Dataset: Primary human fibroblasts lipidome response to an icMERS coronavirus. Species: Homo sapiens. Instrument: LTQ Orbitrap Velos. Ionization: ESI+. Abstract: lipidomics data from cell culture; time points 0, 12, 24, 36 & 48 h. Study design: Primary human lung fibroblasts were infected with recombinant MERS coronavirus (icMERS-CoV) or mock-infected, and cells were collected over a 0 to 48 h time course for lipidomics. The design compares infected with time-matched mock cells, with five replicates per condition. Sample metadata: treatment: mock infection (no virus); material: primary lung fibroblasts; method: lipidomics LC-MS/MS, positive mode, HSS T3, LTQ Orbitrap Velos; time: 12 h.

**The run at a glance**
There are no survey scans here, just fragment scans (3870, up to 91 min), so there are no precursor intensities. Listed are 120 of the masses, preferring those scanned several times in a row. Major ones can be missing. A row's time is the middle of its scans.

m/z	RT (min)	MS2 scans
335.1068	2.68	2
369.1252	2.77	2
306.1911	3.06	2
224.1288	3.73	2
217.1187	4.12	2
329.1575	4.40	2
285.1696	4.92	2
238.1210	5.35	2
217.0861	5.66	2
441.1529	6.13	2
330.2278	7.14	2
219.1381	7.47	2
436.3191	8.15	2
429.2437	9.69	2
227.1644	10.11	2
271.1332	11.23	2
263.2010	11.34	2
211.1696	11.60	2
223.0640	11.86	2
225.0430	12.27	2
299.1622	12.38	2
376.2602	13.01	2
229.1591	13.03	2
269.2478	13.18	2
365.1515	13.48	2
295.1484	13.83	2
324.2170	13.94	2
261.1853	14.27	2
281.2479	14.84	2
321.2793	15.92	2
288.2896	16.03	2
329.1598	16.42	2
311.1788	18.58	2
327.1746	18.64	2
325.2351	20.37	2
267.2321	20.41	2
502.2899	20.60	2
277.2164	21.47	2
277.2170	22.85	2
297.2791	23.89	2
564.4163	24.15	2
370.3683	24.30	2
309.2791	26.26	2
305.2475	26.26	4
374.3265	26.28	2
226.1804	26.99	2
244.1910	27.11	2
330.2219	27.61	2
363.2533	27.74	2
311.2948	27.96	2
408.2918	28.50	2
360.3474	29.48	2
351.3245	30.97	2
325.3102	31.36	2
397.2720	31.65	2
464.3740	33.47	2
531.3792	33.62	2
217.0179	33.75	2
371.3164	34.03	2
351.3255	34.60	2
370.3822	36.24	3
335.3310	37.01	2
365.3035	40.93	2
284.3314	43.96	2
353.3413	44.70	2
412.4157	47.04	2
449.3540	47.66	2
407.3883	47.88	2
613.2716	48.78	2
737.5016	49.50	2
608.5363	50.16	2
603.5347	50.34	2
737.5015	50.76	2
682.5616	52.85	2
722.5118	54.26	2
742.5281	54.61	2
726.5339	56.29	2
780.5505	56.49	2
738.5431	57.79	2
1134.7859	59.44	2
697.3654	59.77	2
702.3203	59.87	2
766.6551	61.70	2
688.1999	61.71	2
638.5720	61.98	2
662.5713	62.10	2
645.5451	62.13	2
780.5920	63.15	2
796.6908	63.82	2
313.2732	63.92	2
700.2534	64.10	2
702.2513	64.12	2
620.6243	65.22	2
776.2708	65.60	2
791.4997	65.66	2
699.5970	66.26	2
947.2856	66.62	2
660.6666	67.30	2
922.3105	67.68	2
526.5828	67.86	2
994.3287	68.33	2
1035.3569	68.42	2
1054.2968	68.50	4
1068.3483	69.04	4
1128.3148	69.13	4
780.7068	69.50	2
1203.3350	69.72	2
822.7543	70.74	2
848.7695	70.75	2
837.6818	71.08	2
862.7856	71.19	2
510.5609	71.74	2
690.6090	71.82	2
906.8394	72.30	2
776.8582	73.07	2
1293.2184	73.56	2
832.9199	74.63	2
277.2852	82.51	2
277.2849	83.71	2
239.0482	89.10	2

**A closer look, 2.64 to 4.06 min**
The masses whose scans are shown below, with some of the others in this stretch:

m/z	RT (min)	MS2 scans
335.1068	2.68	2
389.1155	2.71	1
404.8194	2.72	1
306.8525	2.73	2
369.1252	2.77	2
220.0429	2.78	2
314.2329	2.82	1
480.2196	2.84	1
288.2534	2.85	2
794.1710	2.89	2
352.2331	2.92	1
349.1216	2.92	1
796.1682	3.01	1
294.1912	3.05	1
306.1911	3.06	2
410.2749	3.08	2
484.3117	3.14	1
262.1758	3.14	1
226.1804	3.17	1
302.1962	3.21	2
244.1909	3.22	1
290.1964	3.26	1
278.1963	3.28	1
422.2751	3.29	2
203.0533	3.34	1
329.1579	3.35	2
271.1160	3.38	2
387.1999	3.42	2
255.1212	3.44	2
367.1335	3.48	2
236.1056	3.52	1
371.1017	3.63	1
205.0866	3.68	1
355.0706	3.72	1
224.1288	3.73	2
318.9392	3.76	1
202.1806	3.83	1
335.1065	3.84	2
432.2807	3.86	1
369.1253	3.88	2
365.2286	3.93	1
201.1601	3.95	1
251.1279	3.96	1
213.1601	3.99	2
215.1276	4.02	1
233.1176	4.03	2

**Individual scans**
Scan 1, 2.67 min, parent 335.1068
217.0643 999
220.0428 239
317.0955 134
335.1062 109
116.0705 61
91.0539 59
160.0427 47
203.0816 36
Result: Neutral formula C16H18N2O4S ([M+H]+); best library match Penicillin G, SMILES S1C2C(N=C(O)Cc3ccccc3)C(=O)N2C(C(=O)O)C1(C)C.
Fragment ions: 335.1062 C16H19N2O4S+ (precursor); 317.0955 C16H17N2O3S+ (H2O lost); 220.0428 C11H10NO2S+; 217.0643 C8H13N2O3S+; 203.0816 C11H11N2O2+; 160.0427 C6H10NO2S+; 116.0705 C5H10NO2+; 91.0539 C7H7+ benzyl/tropylium

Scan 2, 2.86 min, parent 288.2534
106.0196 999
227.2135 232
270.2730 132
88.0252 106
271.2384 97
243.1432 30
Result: The ion is C16H34NO3+. This scan alone may not settle the call. Some main peaks are unassigned, so the spectrum may be mixed.

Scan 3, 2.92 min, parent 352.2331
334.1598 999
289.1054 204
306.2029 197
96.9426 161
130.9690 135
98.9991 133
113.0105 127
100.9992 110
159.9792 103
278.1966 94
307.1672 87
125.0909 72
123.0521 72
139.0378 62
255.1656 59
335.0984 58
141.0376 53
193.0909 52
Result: The ion is C16H34NO7+. This scan alone may not settle the call. Some main peaks are unassigned, so the spectrum may be mixed.

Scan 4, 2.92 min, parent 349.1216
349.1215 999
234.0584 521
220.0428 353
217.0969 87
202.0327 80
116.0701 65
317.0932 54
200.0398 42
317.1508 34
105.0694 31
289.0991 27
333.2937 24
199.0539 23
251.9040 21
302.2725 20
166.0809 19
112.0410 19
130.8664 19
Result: Ion formula probably C17H21N2O4S+.
Fragment ions: 349.1215 C17H21N2O4S+ (precursor); 317.1508 C17H21N2O4+ (S lost); 289.0991 C15H17N2O2S+ (C2H4O2 lost); 234.0584 C12H12NO2S+; 220.0428 C11H10NO2S+; 217.0969 C12H13N2O2+; 202.0327 C11H8NOS+; 116.0701 C5H10NO2+; 105.0694 C8H9+

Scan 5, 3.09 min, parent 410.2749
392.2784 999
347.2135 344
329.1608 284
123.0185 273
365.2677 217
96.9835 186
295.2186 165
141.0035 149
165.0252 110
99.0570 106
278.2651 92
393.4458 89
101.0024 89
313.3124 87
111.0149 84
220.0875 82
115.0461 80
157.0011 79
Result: Ion formula probably C19H40NO8+. This scan alone may not settle the call. Some main peaks are unassigned, so the spectrum may be mixed.

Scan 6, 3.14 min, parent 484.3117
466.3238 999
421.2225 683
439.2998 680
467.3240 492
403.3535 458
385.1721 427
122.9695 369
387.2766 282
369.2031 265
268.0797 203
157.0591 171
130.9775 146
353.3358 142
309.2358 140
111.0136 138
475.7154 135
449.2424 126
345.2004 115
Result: Ion formula probably C22H46NO10+. This scan alone may not settle the call. Some main peaks are unassigned, so the spectrum may be mixed.

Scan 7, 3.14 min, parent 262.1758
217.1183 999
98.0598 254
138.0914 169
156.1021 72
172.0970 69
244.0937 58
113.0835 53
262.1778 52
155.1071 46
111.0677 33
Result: Neutral losses: C2H7N to 217.1183. Ranked ion formulas (unconfirmed): C11H24N3O4+ 0.68. Assuming C11H24N3O4+: assigned product ions: 217.1183 C9H17N2O4+, 172.0970 C8H14NO3+, 156.1021 C8H14NO2+, 155.1071 C9H15O2+, 138.0914 C8H12NO+, 98.0598 C5H8NO+. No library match.

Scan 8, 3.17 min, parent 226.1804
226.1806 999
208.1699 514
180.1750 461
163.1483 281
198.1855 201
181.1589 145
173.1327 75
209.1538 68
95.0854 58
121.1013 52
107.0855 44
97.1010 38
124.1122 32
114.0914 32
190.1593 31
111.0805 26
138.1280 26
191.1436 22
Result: The ion is C13H24NO2+.
Fragment ions: 226.1806 C13H24NO2+ (precursor); 209.1538 C13H21O2+ (NH3 lost); 208.1699 C13H22NO+ (H2O lost); 198.1855 C12H24NO+ (CO lost); 191.1436 C13H19O+ (H2O + NH3 lost); 190.1593 C13H20N+ (2 H2O lost); 181.1589 C12H21O+ (CH3NO lost); 180.1750 C12H22N+ (CH2O2 lost); 173.1327 C13H17+ (2 H2O + NH3 lost); 163.1483 C12H19+ (CH5NO2 lost); 138.1280 C9H16N+ (C4H8O2 lost); 124.1122 C8H14N+; 121.1013 C9H13+; 114.0914 C6H12NO+; 111.0805 C7H11O+; 107.0855 C8H11+; 97.1010 C7H13+; 95.0854 C7H11+

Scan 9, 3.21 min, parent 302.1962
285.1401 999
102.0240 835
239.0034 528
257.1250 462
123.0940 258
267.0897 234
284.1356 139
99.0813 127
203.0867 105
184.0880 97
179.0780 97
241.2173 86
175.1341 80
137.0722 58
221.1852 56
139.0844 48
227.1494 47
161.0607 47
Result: The ion is C15H28NO5+. This scan alone may not settle the call. Some main peaks are unassigned, so the spectrum may be mixed.

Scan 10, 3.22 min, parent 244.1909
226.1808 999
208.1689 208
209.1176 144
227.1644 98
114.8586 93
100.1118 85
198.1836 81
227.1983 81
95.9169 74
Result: Ion C13H26NO3+, likely [M+H]+ of C13H25NO3; structure open.
Fragment ions: 227.1644 C13H23O3+ (NH3 lost); 226.1808 C13H24NO2+ (H2O lost); 208.1689 C13H22NO+ (2 H2O lost); 100.1118 C6H14N+

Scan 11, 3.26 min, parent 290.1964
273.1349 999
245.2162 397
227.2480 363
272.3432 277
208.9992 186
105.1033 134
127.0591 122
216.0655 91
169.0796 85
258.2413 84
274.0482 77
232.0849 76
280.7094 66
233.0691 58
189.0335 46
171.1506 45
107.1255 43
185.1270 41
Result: Ion formula probably C14H28NO5+. This scan alone may not settle the call. Some main peaks are unassigned, so the spectrum may be mixed.

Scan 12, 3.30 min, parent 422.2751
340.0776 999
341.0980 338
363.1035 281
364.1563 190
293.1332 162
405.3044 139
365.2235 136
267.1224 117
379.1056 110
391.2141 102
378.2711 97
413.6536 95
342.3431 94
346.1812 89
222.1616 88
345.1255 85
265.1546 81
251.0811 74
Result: The ion is C20H40NO8+. This scan alone may not settle the call. Some main peaks are unassigned, so the spectrum may be mixed.

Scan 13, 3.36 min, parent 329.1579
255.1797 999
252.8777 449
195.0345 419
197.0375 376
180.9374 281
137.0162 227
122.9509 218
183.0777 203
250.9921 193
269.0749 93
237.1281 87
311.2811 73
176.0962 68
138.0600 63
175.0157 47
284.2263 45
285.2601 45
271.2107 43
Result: Ion formula probably C14H26NaO7+. This scan alone may not settle the call. Some main peaks are unassigned, so the spectrum may be mixed.

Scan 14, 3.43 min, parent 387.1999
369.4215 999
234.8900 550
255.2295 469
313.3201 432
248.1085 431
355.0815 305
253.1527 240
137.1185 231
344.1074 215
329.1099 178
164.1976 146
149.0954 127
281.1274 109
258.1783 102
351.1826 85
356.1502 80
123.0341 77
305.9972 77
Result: Ion formula probably C17H32NaO8+. This scan alone may not settle the call. Some main peaks are unassigned, so the spectrum may be mixed.

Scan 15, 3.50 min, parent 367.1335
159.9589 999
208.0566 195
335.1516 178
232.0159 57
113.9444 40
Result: The ion is C17H23N2O5S+. This scan alone may not settle the call.

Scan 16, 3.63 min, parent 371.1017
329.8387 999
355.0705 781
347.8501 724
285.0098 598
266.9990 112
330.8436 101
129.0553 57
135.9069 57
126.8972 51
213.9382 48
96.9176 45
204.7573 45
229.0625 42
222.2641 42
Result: Reads as siloxane background ion.

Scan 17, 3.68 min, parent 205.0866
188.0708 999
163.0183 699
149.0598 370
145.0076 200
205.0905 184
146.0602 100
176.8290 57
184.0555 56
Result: Likely calcium adduct ion: CaC7H16N3Na+.

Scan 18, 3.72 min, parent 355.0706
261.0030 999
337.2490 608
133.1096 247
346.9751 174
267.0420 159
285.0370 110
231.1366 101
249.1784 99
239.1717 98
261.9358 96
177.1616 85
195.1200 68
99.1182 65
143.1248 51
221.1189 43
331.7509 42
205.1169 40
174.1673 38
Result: Reads as siloxane background ion. This scan alone may not settle the call.

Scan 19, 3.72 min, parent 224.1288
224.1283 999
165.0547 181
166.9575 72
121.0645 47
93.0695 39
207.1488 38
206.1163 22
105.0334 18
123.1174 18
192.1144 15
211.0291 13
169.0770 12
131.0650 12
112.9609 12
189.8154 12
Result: Ion formula probably C12H18NO3+. This scan alone may not settle the call.
Fragment ions: 224.1283 C12H18NO3+ (precursor); 165.0547 C9H9O3+ (C3H9N lost); 123.1174 C9H15+; 121.0645 C8H9O+; 105.0334 C7H5O+; 93.0695 C7H9+

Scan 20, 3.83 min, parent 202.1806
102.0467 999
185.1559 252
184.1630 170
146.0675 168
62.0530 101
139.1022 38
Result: Ion formula probably C11H24NO2+.

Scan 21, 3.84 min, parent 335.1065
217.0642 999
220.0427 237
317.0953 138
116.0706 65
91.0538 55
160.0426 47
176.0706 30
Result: [M+H]+, C16H18N2O4S, CC1(C)SC2C(N=C(O)Cc3ccccc3)C(=O)N2C1C(=O)O, Penicillin G [level 2].
Fragment ions: 317.0953 C16H17N2O3S+ (H2O lost); 220.0427 C11H10NO2S+; 217.0642 C8H13N2O3S+; 176.0706 C10H10NO2+; 160.0426 C6H10NO2S+; 116.0706 C5H10NO2+; 91.0538 C7H7+ benzyl/tropylium

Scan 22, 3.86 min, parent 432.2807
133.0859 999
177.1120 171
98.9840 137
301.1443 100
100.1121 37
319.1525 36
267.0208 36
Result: [M+NH4]+ of C18H38O10, probably Nonaethylene glycol, OCCOCCOCCOCCOCCOCCOCCOCCOCCO. Likely class: Organooxygen compounds.
Fragment ions: 177.1120 C8H17O4+ (*CCOCCOCCOCCO); 133.0859 C6H13O3+ (*CCOCCOCCO)
Chance of each structure for C18H38O10 [M+NH4]+: Nonaethylene glycol, OCCOCCOCCOCCOCCOCCOCCOCCOCCO, p=75%; something else, p=25%

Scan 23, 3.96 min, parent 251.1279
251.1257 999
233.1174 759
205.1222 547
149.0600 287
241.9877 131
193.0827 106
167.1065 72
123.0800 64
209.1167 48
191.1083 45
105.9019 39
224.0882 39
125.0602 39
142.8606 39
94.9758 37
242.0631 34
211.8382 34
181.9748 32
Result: Neutral losses: H2O to 233.1174, CH2O2 to 205.1222. Ranked ion formulas (unconfirmed): C14H19O4+ 0.95. Top candidate: [M+H]+ of C14H18O4. Assuming C14H19O4+: fragment formulas: 233.1174 C14H17O3+, 209.1167 C12H17O3+, 205.1222 C13H17O2+, 167.1065 C10H15O2+, 149.0600 C9H9O2+, 125.0602 C7H9O2+, 123.0800 C8H11O+. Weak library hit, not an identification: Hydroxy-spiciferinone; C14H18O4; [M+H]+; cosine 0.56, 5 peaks.

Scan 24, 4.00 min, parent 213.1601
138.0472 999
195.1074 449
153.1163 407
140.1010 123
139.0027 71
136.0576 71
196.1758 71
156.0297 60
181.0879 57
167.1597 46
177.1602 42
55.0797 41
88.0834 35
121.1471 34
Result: Ion formula probably C11H21N2O2+. This scan alone may not settle the call. Some main peaks are unassigned, so the spectrum may be mixed.

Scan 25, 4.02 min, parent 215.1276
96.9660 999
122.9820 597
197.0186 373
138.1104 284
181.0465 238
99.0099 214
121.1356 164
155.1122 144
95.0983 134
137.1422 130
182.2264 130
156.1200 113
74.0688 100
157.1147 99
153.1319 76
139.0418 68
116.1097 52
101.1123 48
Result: Ion formula probably C11H19O4+. This ion alone may not settle the call. Some main peaks are unassigned, so the spectrum may be mixed.

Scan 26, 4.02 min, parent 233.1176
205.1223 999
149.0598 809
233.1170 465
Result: The ion is C14H17O3+.
Fragment ions: 233.1170 C14H17O3+ (precursor); 205.1223 C13H17O2+ (CO lost); 149.0598 C9H9O2+ (C5H8O lost)

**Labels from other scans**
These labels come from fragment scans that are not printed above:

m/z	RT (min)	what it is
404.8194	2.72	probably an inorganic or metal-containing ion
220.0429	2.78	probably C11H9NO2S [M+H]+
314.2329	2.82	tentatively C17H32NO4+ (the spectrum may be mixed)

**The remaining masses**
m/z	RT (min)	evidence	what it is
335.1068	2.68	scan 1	putatively Penicillin G, C16H18N2O4S [M+H]+
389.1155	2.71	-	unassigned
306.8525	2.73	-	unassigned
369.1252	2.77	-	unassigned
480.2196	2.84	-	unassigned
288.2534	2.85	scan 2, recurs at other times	probably C16H34NO3+ (the spectrum may be mixed) (perhaps background, or a peak's tail)
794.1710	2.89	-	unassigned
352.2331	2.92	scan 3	probably C16H34NO7+ (the spectrum may be mixed)
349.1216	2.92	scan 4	tentatively C17H21N2O4S+
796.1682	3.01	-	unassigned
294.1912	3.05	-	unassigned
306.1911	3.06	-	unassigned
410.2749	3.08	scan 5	tentatively C19H40NO8+ (the spectrum may be mixed)
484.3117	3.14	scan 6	tentatively C22H46NO10+ (the spectrum may be mixed)
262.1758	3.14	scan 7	unassigned
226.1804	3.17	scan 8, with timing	probably [M+H-H2O]+ of the molecule that gives 244.1909 (C13H25NO3)
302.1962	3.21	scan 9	probably C15H28NO5+ (the spectrum may be mixed)
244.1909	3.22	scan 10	probably C13H25NO3 [M+H]+
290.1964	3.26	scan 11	tentatively C14H28NO5+ (the spectrum may be mixed), in a PEG-type series, so probably a contaminant
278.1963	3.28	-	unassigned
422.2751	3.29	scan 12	probably C20H40NO8+ (the spectrum may be mixed), in a PEG-type series, so probably a contaminant
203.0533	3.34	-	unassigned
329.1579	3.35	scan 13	tentatively C14H26NaO7+ (the spectrum may be mixed)
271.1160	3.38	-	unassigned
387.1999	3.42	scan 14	tentatively C17H32NaO8+ (the spectrum may be mixed)
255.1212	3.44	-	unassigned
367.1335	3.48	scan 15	probably C17H23N2O5S+
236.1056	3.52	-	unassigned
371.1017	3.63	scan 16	probably a siloxane background ion
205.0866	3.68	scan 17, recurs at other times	probably a calcium adduct ion (perhaps background, or a peak's tail)
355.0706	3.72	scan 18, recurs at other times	probably a siloxane background ion (perhaps background, or a peak's tail)
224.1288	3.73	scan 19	tentatively C12H18NO3+
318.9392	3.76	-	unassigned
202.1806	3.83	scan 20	tentatively C11H24NO2+
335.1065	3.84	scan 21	putatively Penicillin G, C16H18N2O4S [M+H]+
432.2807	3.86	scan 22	likely Nonaethylene glycol, C18H38O10 [M+NH4]+, usually a lab contaminant
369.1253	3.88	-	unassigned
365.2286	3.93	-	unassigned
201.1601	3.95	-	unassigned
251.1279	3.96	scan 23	unassigned
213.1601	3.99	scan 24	tentatively C11H21N2O2+ (the spectrum may be mixed)
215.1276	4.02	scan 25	tentatively C11H19O4+ (the spectrum may be mixed)
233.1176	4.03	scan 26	C14H17O3+

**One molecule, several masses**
- At 3.22 min, 2 masses probably come from one molecule, C13H25NO3: 244.1909 [M+H]+ and 226.1804 [M+H-H2O]+.